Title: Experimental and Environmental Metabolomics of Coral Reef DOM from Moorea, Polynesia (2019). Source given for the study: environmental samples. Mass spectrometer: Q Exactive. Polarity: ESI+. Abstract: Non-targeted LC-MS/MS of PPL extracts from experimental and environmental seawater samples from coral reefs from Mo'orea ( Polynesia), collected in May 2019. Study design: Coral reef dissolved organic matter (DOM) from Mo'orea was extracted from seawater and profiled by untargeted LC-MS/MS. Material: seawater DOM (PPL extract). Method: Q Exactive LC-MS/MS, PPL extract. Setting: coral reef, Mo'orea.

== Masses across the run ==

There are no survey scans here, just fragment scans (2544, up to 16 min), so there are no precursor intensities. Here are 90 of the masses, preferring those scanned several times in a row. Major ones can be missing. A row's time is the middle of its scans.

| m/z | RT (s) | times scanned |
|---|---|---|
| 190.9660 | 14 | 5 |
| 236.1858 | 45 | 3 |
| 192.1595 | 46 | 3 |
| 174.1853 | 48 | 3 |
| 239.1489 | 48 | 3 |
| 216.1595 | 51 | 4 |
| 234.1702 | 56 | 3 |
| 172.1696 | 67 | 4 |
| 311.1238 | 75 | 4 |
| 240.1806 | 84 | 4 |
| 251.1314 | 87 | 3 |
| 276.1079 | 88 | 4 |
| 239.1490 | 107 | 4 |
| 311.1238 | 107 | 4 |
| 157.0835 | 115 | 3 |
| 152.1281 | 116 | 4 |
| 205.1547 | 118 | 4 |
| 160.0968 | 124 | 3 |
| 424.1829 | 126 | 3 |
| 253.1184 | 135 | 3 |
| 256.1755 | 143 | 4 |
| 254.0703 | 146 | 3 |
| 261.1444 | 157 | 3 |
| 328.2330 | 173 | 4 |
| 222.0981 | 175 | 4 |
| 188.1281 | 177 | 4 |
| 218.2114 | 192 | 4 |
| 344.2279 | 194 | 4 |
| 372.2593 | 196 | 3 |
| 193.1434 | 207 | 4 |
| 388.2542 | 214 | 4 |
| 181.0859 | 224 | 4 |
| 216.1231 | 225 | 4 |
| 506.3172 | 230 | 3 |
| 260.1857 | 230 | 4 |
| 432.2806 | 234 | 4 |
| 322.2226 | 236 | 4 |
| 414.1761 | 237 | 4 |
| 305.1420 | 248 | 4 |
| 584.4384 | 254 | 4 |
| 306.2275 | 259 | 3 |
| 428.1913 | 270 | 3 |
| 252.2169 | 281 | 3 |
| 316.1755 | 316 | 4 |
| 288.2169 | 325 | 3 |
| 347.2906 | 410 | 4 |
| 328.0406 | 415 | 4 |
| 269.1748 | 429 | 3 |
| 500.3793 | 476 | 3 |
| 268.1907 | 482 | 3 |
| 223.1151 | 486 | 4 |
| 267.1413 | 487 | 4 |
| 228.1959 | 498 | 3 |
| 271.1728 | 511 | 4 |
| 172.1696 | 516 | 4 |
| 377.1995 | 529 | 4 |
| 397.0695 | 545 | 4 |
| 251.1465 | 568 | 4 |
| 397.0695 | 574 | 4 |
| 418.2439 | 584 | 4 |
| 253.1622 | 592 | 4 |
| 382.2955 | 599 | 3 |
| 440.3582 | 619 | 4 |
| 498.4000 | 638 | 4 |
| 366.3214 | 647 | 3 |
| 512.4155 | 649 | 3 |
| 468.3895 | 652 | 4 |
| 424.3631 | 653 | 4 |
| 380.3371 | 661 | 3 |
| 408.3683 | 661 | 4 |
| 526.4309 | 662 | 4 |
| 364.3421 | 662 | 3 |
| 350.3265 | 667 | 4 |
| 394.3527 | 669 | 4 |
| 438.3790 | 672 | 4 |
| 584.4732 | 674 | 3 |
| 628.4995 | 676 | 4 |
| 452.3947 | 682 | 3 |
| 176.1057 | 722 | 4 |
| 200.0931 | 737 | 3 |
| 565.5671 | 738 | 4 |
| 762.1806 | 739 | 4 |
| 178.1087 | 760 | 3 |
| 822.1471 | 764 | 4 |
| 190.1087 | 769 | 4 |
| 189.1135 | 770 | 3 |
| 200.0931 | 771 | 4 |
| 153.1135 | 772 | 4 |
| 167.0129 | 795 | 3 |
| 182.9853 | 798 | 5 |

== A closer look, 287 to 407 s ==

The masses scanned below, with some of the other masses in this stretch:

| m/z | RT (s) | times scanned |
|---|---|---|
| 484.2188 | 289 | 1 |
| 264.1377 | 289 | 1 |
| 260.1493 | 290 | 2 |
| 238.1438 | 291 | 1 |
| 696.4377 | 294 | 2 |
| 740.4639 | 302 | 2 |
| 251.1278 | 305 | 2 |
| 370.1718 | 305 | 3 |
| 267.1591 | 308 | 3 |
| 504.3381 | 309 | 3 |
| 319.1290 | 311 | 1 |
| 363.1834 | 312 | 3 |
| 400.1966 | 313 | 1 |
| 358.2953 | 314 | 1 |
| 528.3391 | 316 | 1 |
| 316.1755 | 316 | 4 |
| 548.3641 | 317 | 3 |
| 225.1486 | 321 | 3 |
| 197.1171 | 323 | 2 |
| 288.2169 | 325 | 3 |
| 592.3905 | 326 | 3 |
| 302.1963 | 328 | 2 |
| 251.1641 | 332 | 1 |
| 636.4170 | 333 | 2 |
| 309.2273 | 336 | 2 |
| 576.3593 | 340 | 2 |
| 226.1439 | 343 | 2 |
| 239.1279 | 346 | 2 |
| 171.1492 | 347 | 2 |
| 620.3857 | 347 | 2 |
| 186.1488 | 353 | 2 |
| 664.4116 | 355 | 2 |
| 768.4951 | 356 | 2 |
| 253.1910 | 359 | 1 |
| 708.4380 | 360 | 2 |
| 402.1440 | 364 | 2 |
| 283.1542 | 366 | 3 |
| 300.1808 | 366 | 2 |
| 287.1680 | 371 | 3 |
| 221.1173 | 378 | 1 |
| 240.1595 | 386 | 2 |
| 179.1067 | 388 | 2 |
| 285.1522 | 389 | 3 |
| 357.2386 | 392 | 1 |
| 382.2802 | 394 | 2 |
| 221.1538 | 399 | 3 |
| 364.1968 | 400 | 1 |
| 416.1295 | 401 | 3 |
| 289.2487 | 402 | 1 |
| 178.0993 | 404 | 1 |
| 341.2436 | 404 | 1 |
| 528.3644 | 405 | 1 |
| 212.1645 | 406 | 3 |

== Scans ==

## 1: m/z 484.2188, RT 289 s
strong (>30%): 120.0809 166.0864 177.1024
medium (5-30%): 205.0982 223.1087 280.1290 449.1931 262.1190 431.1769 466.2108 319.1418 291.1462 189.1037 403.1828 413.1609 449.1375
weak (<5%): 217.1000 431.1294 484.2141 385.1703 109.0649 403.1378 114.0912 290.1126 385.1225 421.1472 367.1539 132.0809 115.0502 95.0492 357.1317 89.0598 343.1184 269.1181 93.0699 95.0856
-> Likely formula C24H29N5O6 ([M+H]+, ion C24H30N5O6+). Likely class: Polypeptides.
Assigned peaks:
109.0649 = C7H9O+
114.0912 = C6H12NO+
120.0809 = C8H10N+
166.0864 = C9H12NO2+
177.1024 = C10H13N2O+
205.0982 = C11H13N2O2+
223.1087 = C11H15N2O3+
262.1190 = C13H16N3O3+
280.1290 = C13H18N3O4+
413.1609 = C24H21N4O3+
484.2141 = precursor
Ranked candidates for C24H29N5O6 [M+H]+:
0.13 NC(Cc1ccccc1)C(=O)NCC(=O)NCC(=O)NC(Cc1ccccc1)C(=O)NCC(=O)O (in silico)
0.87 something else

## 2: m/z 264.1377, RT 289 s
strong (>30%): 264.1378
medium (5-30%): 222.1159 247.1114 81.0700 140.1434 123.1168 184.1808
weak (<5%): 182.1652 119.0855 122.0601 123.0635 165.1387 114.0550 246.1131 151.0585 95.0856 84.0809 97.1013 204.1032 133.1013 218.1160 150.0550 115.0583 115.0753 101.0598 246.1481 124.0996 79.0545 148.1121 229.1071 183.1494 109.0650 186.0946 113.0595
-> Neutral losses: NH3 to 247.1114, SO3 to 184.1808. Tentative formulas, best first: C10H22N3O3S+, score 0.81. If right, neutral C10H21N3O3S, [M+H]+. Assuming C10H22N3O3S+: peaks explained: 247.1114 C10H19N2O3S+, 222.1159 C9H20NO3S+, 184.1808 C10H22N3+, 182.1652 C10H20N3+, 165.1387 C10H17N2+, 151.0585 C9H11S+, 140.1434 C9H18N+, 123.1168 C9H15+, 122.0601 C7H8NO+, 119.0855 C9H11+, 114.0550 C5H8NO2+, 97.1013 C7H13+, 95.0856 C7H11+, 84.0809 C5H10N+, 81.0700 C6H9+. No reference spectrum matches.

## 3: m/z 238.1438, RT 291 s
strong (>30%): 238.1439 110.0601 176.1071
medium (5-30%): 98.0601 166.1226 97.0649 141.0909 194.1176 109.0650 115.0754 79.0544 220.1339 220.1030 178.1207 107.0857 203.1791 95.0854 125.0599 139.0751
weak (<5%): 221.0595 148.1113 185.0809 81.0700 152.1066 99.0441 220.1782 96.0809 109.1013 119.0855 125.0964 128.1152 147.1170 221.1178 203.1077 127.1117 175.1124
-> Composition C13H20NO3+; not identified further.
Assigned peaks:
79.0544 = C6H7+
81.0700 = C6H9+
95.0854 = C7H11+
96.0809 = C6H10N+
97.0649 = C6H9O+
98.0601 = C5H8NO+
99.0441 = C5H7O2+
107.0857 = C8H11+
109.0650 = C7H9O+
109.1013 = C8H13+
110.0601 = C6H8NO+
115.0754 = C6H11O2+
119.0855 = C9H11+
125.0599 = C7H9O2+
125.0964 = C8H13O+
127.1117 = C8H15O+
139.0751 = C8H11O2+ (C5H9NO lost)
141.0909 = C8H13O2+ (C5H7NO lost)
147.1170 = C11H15+ (C2H5NO3 lost)
148.1113 = C10H14N+ (C3H6O3 lost)
152.1066 = C9H14NO+ (C4H6O2 lost)
166.1226 = C10H16NO+ (C3H4O2 lost)
175.1124 = C12H15O+ (CH5NO2 lost)
176.1071 = C11H14NO+ (C2H6O2 lost)
194.1176 = C11H16NO2+ (C2H4O lost)
203.1077 = C13H15O2+ (H2O + NH3 lost)
220.1339 = C13H18NO2+ (H2O lost)
221.1178 = C13H17O3+ (NH3 lost)
238.1439 = precursor

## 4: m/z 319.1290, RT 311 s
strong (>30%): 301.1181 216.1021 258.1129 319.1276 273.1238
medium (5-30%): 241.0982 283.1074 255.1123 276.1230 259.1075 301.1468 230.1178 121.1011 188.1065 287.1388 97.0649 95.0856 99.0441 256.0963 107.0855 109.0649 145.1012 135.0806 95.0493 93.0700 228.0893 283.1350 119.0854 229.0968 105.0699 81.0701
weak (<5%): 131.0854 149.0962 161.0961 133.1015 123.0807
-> Composition C16H19N2O5+; not identified further.
Assigned peaks:
81.0701 = C6H9+
93.0700 = C7H9+
95.0493 = C6H7O+
95.0856 = C7H11+
97.0649 = C6H9O+
99.0441 = C5H7O2+
105.0699 = C8H9+
107.0855 = C8H11+
109.0649 = C7H9O+
119.0854 = C9H11+
121.1011 = C9H13+
123.0807 = C8H11O+
131.0854 = C10H11+
133.1015 = C10H13+
135.0806 = C9H11O+
145.1012 = C11H13+
149.0962 = C10H13O+
161.0961 = C11H13O+
188.1065 = C12H14NO+
216.1021 = C13H14NO2+
229.0968 = C13H13N2O2+ (C3H6O3 lost)
230.1178 = C14H16NO2+ (C2H3NO3 lost)
241.0982 = C14H13N2O2+ (C2H6O3 lost)
255.1123 = C15H15N2O2+ (CH2O2 + H2O lost)
256.0963 = C15H14NO3+ (CH5NO2 lost)
258.1129 = C15H16NO3+ (CH3NO2 lost)
259.1075 = C14H15N2O3+ (C2H4O2 lost)
273.1238 = C15H17N2O3+ (CH2O2 lost)
276.1230 = C15H18NO4+ (HNCO lost)
283.1074 = C16H15N2O3+ (2 H2O lost)
301.1181 = C16H17N2O4+ (H2O lost)
319.1276 = precursor

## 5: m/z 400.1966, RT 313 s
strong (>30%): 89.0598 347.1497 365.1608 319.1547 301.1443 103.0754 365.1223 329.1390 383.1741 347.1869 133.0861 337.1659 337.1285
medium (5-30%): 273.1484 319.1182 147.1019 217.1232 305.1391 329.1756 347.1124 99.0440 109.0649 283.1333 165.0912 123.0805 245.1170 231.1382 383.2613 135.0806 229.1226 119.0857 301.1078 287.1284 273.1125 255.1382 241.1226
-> Likely formula C19H26O8 ([M+NH4]+, ion C19H30NO8+).
Assigned peaks:
89.0598 = C4H9O2+
99.0440 = C5H7O2+
103.0754 = C5H11O2+
109.0649 = C7H9O+
119.0857 = C9H11+
123.0805 = C8H11O+
133.0861 = C6H13O3+
135.0806 = C9H11O+
147.1019 = C7H15O3+
165.0912 = C10H13O2+
217.1232 = C14H17O2+
231.1382 = C15H19O2+
241.1226 = C16H17O2+
255.1382 = C17H19O2+
273.1125 = C16H17O4+
273.1484 = C17H21O3+
283.1333 = C18H19O3+
287.1284 = C17H19O4+
301.1078 = C17H17O5+
301.1443 = C18H21O4+
305.1391 = C17H21O5+
319.1182 = C17H19O6+
319.1547 = C18H23O5+
329.1390 = C19H21O5+
337.1285 = C17H21O7+
347.1497 = C19H23O6+ (2 H2O + NH3 lost)

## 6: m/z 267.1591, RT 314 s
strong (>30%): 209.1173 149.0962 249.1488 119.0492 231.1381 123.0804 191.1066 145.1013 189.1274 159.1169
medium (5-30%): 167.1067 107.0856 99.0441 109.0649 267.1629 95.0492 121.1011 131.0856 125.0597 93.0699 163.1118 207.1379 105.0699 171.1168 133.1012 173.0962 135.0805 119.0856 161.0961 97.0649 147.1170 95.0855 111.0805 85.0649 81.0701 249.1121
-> Composition C15H23O4+; not identified further.
Assigned peaks:
81.0701 = C6H9+
85.0649 = C5H9O+
93.0699 = C7H9+
95.0492 = C6H7O+
95.0855 = C7H11+
97.0649 = C6H9O+
99.0441 = C5H7O2+
105.0699 = C8H9+
107.0856 = C8H11+
109.0649 = C7H9O+
111.0805 = C7H11O+
119.0492 = C8H7O+
119.0856 = C9H11+
121.1011 = C9H13+
123.0804 = C8H11O+
125.0597 = C7H9O2+
131.0856 = C10H11+
133.1012 = C10H13+
135.0805 = C9H11O+
145.1013 = C11H13+
147.1170 = C11H15+
149.0962 = C10H13O+
159.1169 = C12H15+
161.0961 = C11H13O+
163.1118 = C11H15O+
167.1067 = C10H15O2+
171.1168 = C13H15+
173.0962 = C12H13O+
189.1274 = C13H17O+ (C2H6O3 lost)
191.1066 = C12H15O2+ (C3H8O2 lost)
207.1379 = C13H19O2+ (C2H4O2 lost)
209.1173 = C12H17O3+ (C3H6O lost)
231.1381 = C15H19O2+ (2 H2O lost)
249.1488 = C15H21O3+ (H2O lost)

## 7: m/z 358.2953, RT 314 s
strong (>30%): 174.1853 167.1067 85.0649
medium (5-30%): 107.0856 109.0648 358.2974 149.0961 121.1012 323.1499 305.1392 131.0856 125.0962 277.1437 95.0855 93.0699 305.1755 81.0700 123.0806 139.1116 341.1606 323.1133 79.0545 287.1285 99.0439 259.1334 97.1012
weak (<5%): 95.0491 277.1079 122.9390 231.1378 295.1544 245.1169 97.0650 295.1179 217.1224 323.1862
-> Tentative formulas, best first: C20H40NO4+, score 0.63. Assuming C20H40NO4+: fragment formulas: 174.1853 C10H24NO+, 167.1067 C10H15O2+, 149.0961 C10H13O+, 139.1116 C9H15O+, 131.0856 C10H11+, 125.0962 C8H13O+, 123.0806 C8H11O+, 121.1012 C9H13+, 109.0648 C7H9O+, 107.0856 C8H11+, 99.0439 C5H7O2+, 97.1012 C7H13+, 97.0650 C6H9O+, 95.0855 C7H11+, 95.0491 C6H7O+, 93.0699 C7H9+, 85.0649 C5H9O+, 81.0700 C6H9+, 79.0545 C6H7+. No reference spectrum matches.

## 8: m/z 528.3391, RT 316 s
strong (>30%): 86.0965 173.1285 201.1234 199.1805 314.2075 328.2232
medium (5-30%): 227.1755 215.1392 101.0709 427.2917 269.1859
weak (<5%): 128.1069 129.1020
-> Likely formula C25H45N5O7 ([M+H]+, ion C25H46N5O7+).
Assigned peaks:
86.0965 = C5H12N+
101.0709 = C4H9N2O+
128.1069 = C7H14NO+
173.1285 = C8H17N2O2+
199.1805 = C11H23N2O+
201.1234 = C9H17N2O3+
215.1392 = C10H19N2O3+
227.1755 = C12H23N2O2+
269.1859 = C14H25N2O3+
314.2075 = C15H28N3O4+
328.2232 = C16H30N3O4+
427.2917 = C21H39N4O5+

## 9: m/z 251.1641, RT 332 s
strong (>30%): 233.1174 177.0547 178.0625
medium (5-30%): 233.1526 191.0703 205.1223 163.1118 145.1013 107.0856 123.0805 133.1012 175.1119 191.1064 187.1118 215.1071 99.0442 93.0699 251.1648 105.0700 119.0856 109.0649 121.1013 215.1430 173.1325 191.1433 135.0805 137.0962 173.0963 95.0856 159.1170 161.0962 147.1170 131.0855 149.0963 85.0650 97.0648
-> Likely formula C15H22O3 ([M+H]+, ion C15H23O3+).

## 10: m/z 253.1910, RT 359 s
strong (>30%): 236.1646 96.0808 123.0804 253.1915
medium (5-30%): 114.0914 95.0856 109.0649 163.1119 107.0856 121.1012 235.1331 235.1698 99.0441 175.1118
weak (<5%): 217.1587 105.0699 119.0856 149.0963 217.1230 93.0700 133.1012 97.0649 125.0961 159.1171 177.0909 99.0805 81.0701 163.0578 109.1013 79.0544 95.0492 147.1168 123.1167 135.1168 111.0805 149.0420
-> Composition C14H25N2O2+; not identified further.
Assigned peaks:
81.0701 = C6H9+
93.0700 = C7H9+
95.0856 = C7H11+
96.0808 = C6H10N+
97.0649 = C6H9O+
99.0441 = C5H7O2+
99.0805 = C6H11O+
105.0699 = C8H9+
107.0856 = C8H11+
109.0649 = C7H9O+
114.0914 = C6H12NO+
119.0856 = C9H11+
121.1012 = C9H13+
123.0804 = C8H11O+
125.0961 = C8H13O+
133.1012 = C10H13+
149.0963 = C10H13O+
159.1171 = C12H15+
163.1119 = C11H15O+ (C3H10N2O lost)
175.1118 = C12H15O+
236.1646 = C14H22NO2+ (NH3 lost)
253.1915 = precursor

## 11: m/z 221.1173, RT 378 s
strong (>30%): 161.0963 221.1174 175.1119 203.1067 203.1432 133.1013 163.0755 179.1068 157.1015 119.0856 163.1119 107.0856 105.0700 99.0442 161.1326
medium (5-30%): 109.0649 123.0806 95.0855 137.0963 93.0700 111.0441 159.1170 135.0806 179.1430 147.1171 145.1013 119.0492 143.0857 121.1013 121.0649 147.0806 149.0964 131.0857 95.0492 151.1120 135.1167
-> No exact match. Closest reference: Eremofortin B, CC(C)=C1CC2(C)C(=CC1=O)C1OC1C(O)C2C ([M+H]+ 249.1485), shifted by -28.0313 (-C2H4). That gives C13H16O3 ([M+H]+). The link is tentative.
Assigned peaks:
93.0700 = C7H9+
95.0492 = C6H7O+
95.0855 = C7H11+
105.0700 = C8H9+
107.0856 = C8H11+
109.0649 = C7H9O+
119.0492 = C8H7O+
119.0856 = C9H11+
121.0649 = C8H9O+
121.1013 = C9H13+
123.0806 = C8H11O+ (C5H6O2 lost)
131.0857 = C10H11+ (C3H6O3 lost)
133.1013 = C10H13+ (C3H4O3 lost)
135.0806 = C9H11O+ (C4H6O2 lost)
135.1167 = C10H15+ (C3H2O3 lost)
137.0963 = C9H13O+ (C4H4O2 lost)
143.0857 = C11H11+ (C2H6O3 lost)
145.1013 = C11H13+ (C2H4O3 lost)
147.0806 = C10H11O+ (C3H6O2 lost)
147.1171 = C11H15+ (C2H2O3 lost)
149.0964 = C10H13O+ (C3H4O2 lost)
151.1120 = C10H15O+ (C3H2O2 lost)
157.1015 = C12H13+ (CH2O2 + H2O lost)
159.1170 = C12H15+ (CH2O3 lost)
161.0963 = C11H13O+ (C2H4O2 lost)
163.0755 = C10H11O2+ (C3H6O lost)
163.1119 = C11H15O+ (C2H2O2 lost)
175.1119 = C12H15O+ (CH2O2 lost)
179.1068 = C11H15O2+ (C2H2O lost)
203.1067 = C13H15O2+ (H2O lost)
221.1174 = precursor

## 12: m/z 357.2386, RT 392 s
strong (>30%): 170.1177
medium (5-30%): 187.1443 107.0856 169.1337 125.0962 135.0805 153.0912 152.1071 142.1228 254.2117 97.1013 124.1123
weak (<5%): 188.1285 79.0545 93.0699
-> Likely formula C18H32N2O5 ([M+H]+, ion C18H33N2O5+).
Assigned peaks:
97.1013 = C7H13+
107.0856 = C8H11+
124.1123 = C8H14N+
125.0962 = C8H13O+
135.0805 = C9H11O+
142.1228 = C8H16NO+
152.1071 = C9H14NO+
153.0912 = C9H13O2+
169.1337 = C9H17N2O+
170.1177 = C9H16NO2+
187.1443 = C9H19N2O2+
254.2117 = C15H28NO2+
Ranked candidates for C18H32N2O5 [M+H]+:
0.19 NC(=O)CCCCCCCC(=O)NC(=O)CCCCCCCC(=O)O (in silico)
0.81 something else

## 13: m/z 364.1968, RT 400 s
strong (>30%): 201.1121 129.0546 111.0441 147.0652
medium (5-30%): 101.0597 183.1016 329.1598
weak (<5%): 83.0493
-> Tentatively 6-[4-(5-carboxypentanoyloxy)butoxy]-6-oxohexanoic acid, O=C(O)CCCCC(=O)OCCCCOC(=O)CCCCC(=O)O or a related isomer (C16H26O8, [M+NH4]+). Likely class: Carboxylic acids and derivatives.
Assigned peaks:
83.0493 = C5H7O+
101.0597 = C5H9O2+
111.0441 = C6H7O2+
129.0546 = C6H9O3+
147.0652 = C6H11O4+
183.1016 = C10H15O3+
201.1121 = C10H17O4+
329.1598 = C16H25O7+ (H2O + NH3 lost)
Ranked candidates for C16H26O8 [M+NH4]+:
0.41 6-[4-(5-carboxypentanoyloxy)butoxy]-6-oxohexanoic acid, O=C(O)CCCCC(=O)OCCCCOC(=O)CCCCC(=O)O
0.15 6-[3-(5-carboxypentanoyloxy)butoxy]-6-oxohexanoic acid, CC(CCOC(=O)CCCCC(=O)O)OC(=O)CCCCC(=O)O
0.44 something else

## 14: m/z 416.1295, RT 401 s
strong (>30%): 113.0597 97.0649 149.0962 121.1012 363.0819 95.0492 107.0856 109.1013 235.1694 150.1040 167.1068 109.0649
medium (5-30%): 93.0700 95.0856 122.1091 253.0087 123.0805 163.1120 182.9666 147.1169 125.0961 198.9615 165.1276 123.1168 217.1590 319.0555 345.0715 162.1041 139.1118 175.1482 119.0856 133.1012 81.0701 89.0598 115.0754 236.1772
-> Fragments with one fitting formula: 167.1068 C10H15O2+, 165.1276 C11H17O+, 163.1120 C11H15O+, 149.0962 C10H13O+, 147.1169 C11H15+, 139.1118 C9H15O+, 133.1012 C10H13+, 125.0961 C8H13O+, 123.1168 C9H15+, 123.0805 C8H11O+, 121.1012 C9H13+, 119.0856 C9H11+, 115.0754 C6H11O2+, 113.0597 C6H9O2+, 109.1013 C8H13+, 109.0649 C7H9O+, 107.0856 C8H11+, 97.0649 C6H9O+, 95.0856 C7H11+, 95.0492 C6H7O+, 93.0700 C7H9+, 89.0598 C4H9O2+, 81.0701 C6H9+. Tentative formulas, best first: C16H22N3O10+, score 0.19; C12H28NNaO11P+, score 0.09. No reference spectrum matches.

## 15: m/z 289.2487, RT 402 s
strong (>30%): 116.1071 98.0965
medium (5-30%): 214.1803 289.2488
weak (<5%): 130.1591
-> Likely formula C15H32N2O3 ([M+H]+, ion C15H33N2O3+).
Assigned peaks:
98.0965 = C6H12N+
116.1071 = C6H14NO+
214.1803 = C12H24NO2+ (C3H9NO lost)
289.2488 = precursor

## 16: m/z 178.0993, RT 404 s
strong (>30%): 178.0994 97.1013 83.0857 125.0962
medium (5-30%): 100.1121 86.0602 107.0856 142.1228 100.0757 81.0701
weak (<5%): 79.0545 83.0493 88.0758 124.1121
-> [M+H]+ of C8H16ClNO; best candidate, uncertain: 8-chlorooctanamide, NC(=O)CCCCCCCCl. Likely class: Fatty Acyls.
Assigned peaks:
79.0545 = C6H7+
81.0701 = C6H9+
83.0857 = C6H11+ (C2H6ClNO lost)
86.0602 = C4H8NO+ (C4H9Cl lost)
97.1013 = C7H13+ (CH4ClNO lost)
100.0757 = C5H10NO+ (C3H7Cl lost)
100.1121 = C6H14N+ (C2H3ClO lost)
142.1228 = C8H16NO+ (HCl lost)
178.0994 = precursor
Ranked candidates for C8H16ClNO [M+H]+:
0.64 8-chlorooctanamide, NC(=O)CCCCCCCCl
0.36 something else

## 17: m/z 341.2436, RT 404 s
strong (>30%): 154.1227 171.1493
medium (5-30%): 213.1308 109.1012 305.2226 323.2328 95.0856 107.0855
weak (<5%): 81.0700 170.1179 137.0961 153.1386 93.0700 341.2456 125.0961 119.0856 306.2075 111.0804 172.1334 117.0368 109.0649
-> Composition C18H33N2O4+; not identified further.
Assigned peaks:
81.0700 = C6H9+
95.0856 = C7H11+
107.0855 = C8H11+
109.1012 = C8H13+
137.0961 = C9H13O+
153.1386 = C9H17N2+
154.1227 = C9H16NO+
170.1179 = C9H16NO2+
171.1493 = C9H19N2O+
305.2226 = C18H29N2O2+ (2 H2O lost)
323.2328 = C18H31N2O3+ (H2O lost)
341.2456 = precursor

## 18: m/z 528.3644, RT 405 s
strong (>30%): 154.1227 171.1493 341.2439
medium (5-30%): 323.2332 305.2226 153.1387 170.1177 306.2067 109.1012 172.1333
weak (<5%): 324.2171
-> Likely formula C27H49N3O7 ([M+H]+, ion C27H50N3O7+). A better scan would help confirm this.
Assigned peaks:
109.1012 = C8H13+
153.1387 = C9H17N2+
154.1227 = C9H16NO+
170.1177 = C9H16NO2+
171.1493 = C9H19N2O+
172.1333 = C9H18NO2+
305.2226 = C18H29N2O2+
306.2067 = C18H28NO3+
323.2332 = C18H31N2O3+
341.2439 = C18H33N2O4+

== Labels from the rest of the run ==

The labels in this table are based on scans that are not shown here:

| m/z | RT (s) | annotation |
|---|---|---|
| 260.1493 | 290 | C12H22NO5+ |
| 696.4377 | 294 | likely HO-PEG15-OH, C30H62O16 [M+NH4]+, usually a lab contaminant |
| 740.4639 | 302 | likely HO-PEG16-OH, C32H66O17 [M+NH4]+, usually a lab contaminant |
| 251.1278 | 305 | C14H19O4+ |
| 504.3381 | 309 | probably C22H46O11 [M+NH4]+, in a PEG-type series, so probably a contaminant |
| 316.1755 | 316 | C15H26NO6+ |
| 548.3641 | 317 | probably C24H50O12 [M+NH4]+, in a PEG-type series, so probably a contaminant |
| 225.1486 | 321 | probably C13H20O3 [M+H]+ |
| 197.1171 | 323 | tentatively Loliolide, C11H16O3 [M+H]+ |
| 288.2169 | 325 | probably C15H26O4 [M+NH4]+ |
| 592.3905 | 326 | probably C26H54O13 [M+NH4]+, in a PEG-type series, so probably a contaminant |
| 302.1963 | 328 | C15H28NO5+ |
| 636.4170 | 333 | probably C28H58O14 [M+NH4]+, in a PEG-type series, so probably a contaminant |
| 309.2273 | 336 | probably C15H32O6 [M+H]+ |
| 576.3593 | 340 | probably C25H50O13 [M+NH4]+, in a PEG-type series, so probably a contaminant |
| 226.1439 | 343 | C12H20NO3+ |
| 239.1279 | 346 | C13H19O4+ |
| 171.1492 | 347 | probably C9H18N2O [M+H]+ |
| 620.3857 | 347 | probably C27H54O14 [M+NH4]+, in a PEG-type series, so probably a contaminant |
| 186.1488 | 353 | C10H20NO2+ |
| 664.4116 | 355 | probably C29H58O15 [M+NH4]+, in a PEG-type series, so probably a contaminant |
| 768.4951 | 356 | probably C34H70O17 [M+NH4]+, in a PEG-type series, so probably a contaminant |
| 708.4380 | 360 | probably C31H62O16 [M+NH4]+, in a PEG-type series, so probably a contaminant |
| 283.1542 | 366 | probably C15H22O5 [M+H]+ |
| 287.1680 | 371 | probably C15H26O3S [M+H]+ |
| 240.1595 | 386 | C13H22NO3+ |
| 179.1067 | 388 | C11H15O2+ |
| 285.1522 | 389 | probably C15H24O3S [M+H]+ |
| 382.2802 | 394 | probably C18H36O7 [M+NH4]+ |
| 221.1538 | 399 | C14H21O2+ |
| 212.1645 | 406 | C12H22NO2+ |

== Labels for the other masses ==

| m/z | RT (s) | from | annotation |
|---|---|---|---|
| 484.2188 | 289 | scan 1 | probably C24H29N5O6 [M+H]+ |
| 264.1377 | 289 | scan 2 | unknown |
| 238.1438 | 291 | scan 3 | C13H20NO3+ |
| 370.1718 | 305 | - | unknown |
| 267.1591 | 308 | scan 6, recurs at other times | C15H23O4+ (perhaps background, or a peak's tail) |
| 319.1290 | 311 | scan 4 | C16H19N2O5+ |
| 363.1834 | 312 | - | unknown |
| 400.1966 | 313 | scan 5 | probably C19H26O8 [M+NH4]+ |
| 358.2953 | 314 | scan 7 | unknown |
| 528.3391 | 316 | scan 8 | probably C25H45N5O7 [M+H]+ |
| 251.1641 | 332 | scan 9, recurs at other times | probably C15H22O3 [M+H]+ (perhaps background, or a peak's tail) |
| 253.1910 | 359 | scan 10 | C14H25N2O2+ |
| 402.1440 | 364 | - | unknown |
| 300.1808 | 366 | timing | probably [M+NH4]+ of the molecule that gives 283.1542 (C15H22O5) |
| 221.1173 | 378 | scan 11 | probably C13H16O3 [M+H]+ |
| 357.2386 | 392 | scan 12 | probably C18H32N2O5 [M+H]+ |
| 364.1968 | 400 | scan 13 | tentatively 6-[4-(5-carboxypentanoyloxy)butoxy]-6-oxohexanoic acid or an isomer, C16H26O8 [M+NH4]+, usually a lab contaminant |
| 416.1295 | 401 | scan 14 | unknown |
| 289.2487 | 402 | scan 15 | probably C15H32N2O3 [M+H]+ |
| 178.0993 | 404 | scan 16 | tentatively 8-chlorooctanamide, C8H16ClNO [M+H]+ |
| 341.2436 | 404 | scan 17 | C18H33N2O4+ |
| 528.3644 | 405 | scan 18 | probably C27H49N3O7 [M+H]+ |

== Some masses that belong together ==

- At 366 s, 2 masses probably come from one molecule, C15H22O5: 283.1542 [M+H]+ and 300.1808 [M+NH4]+.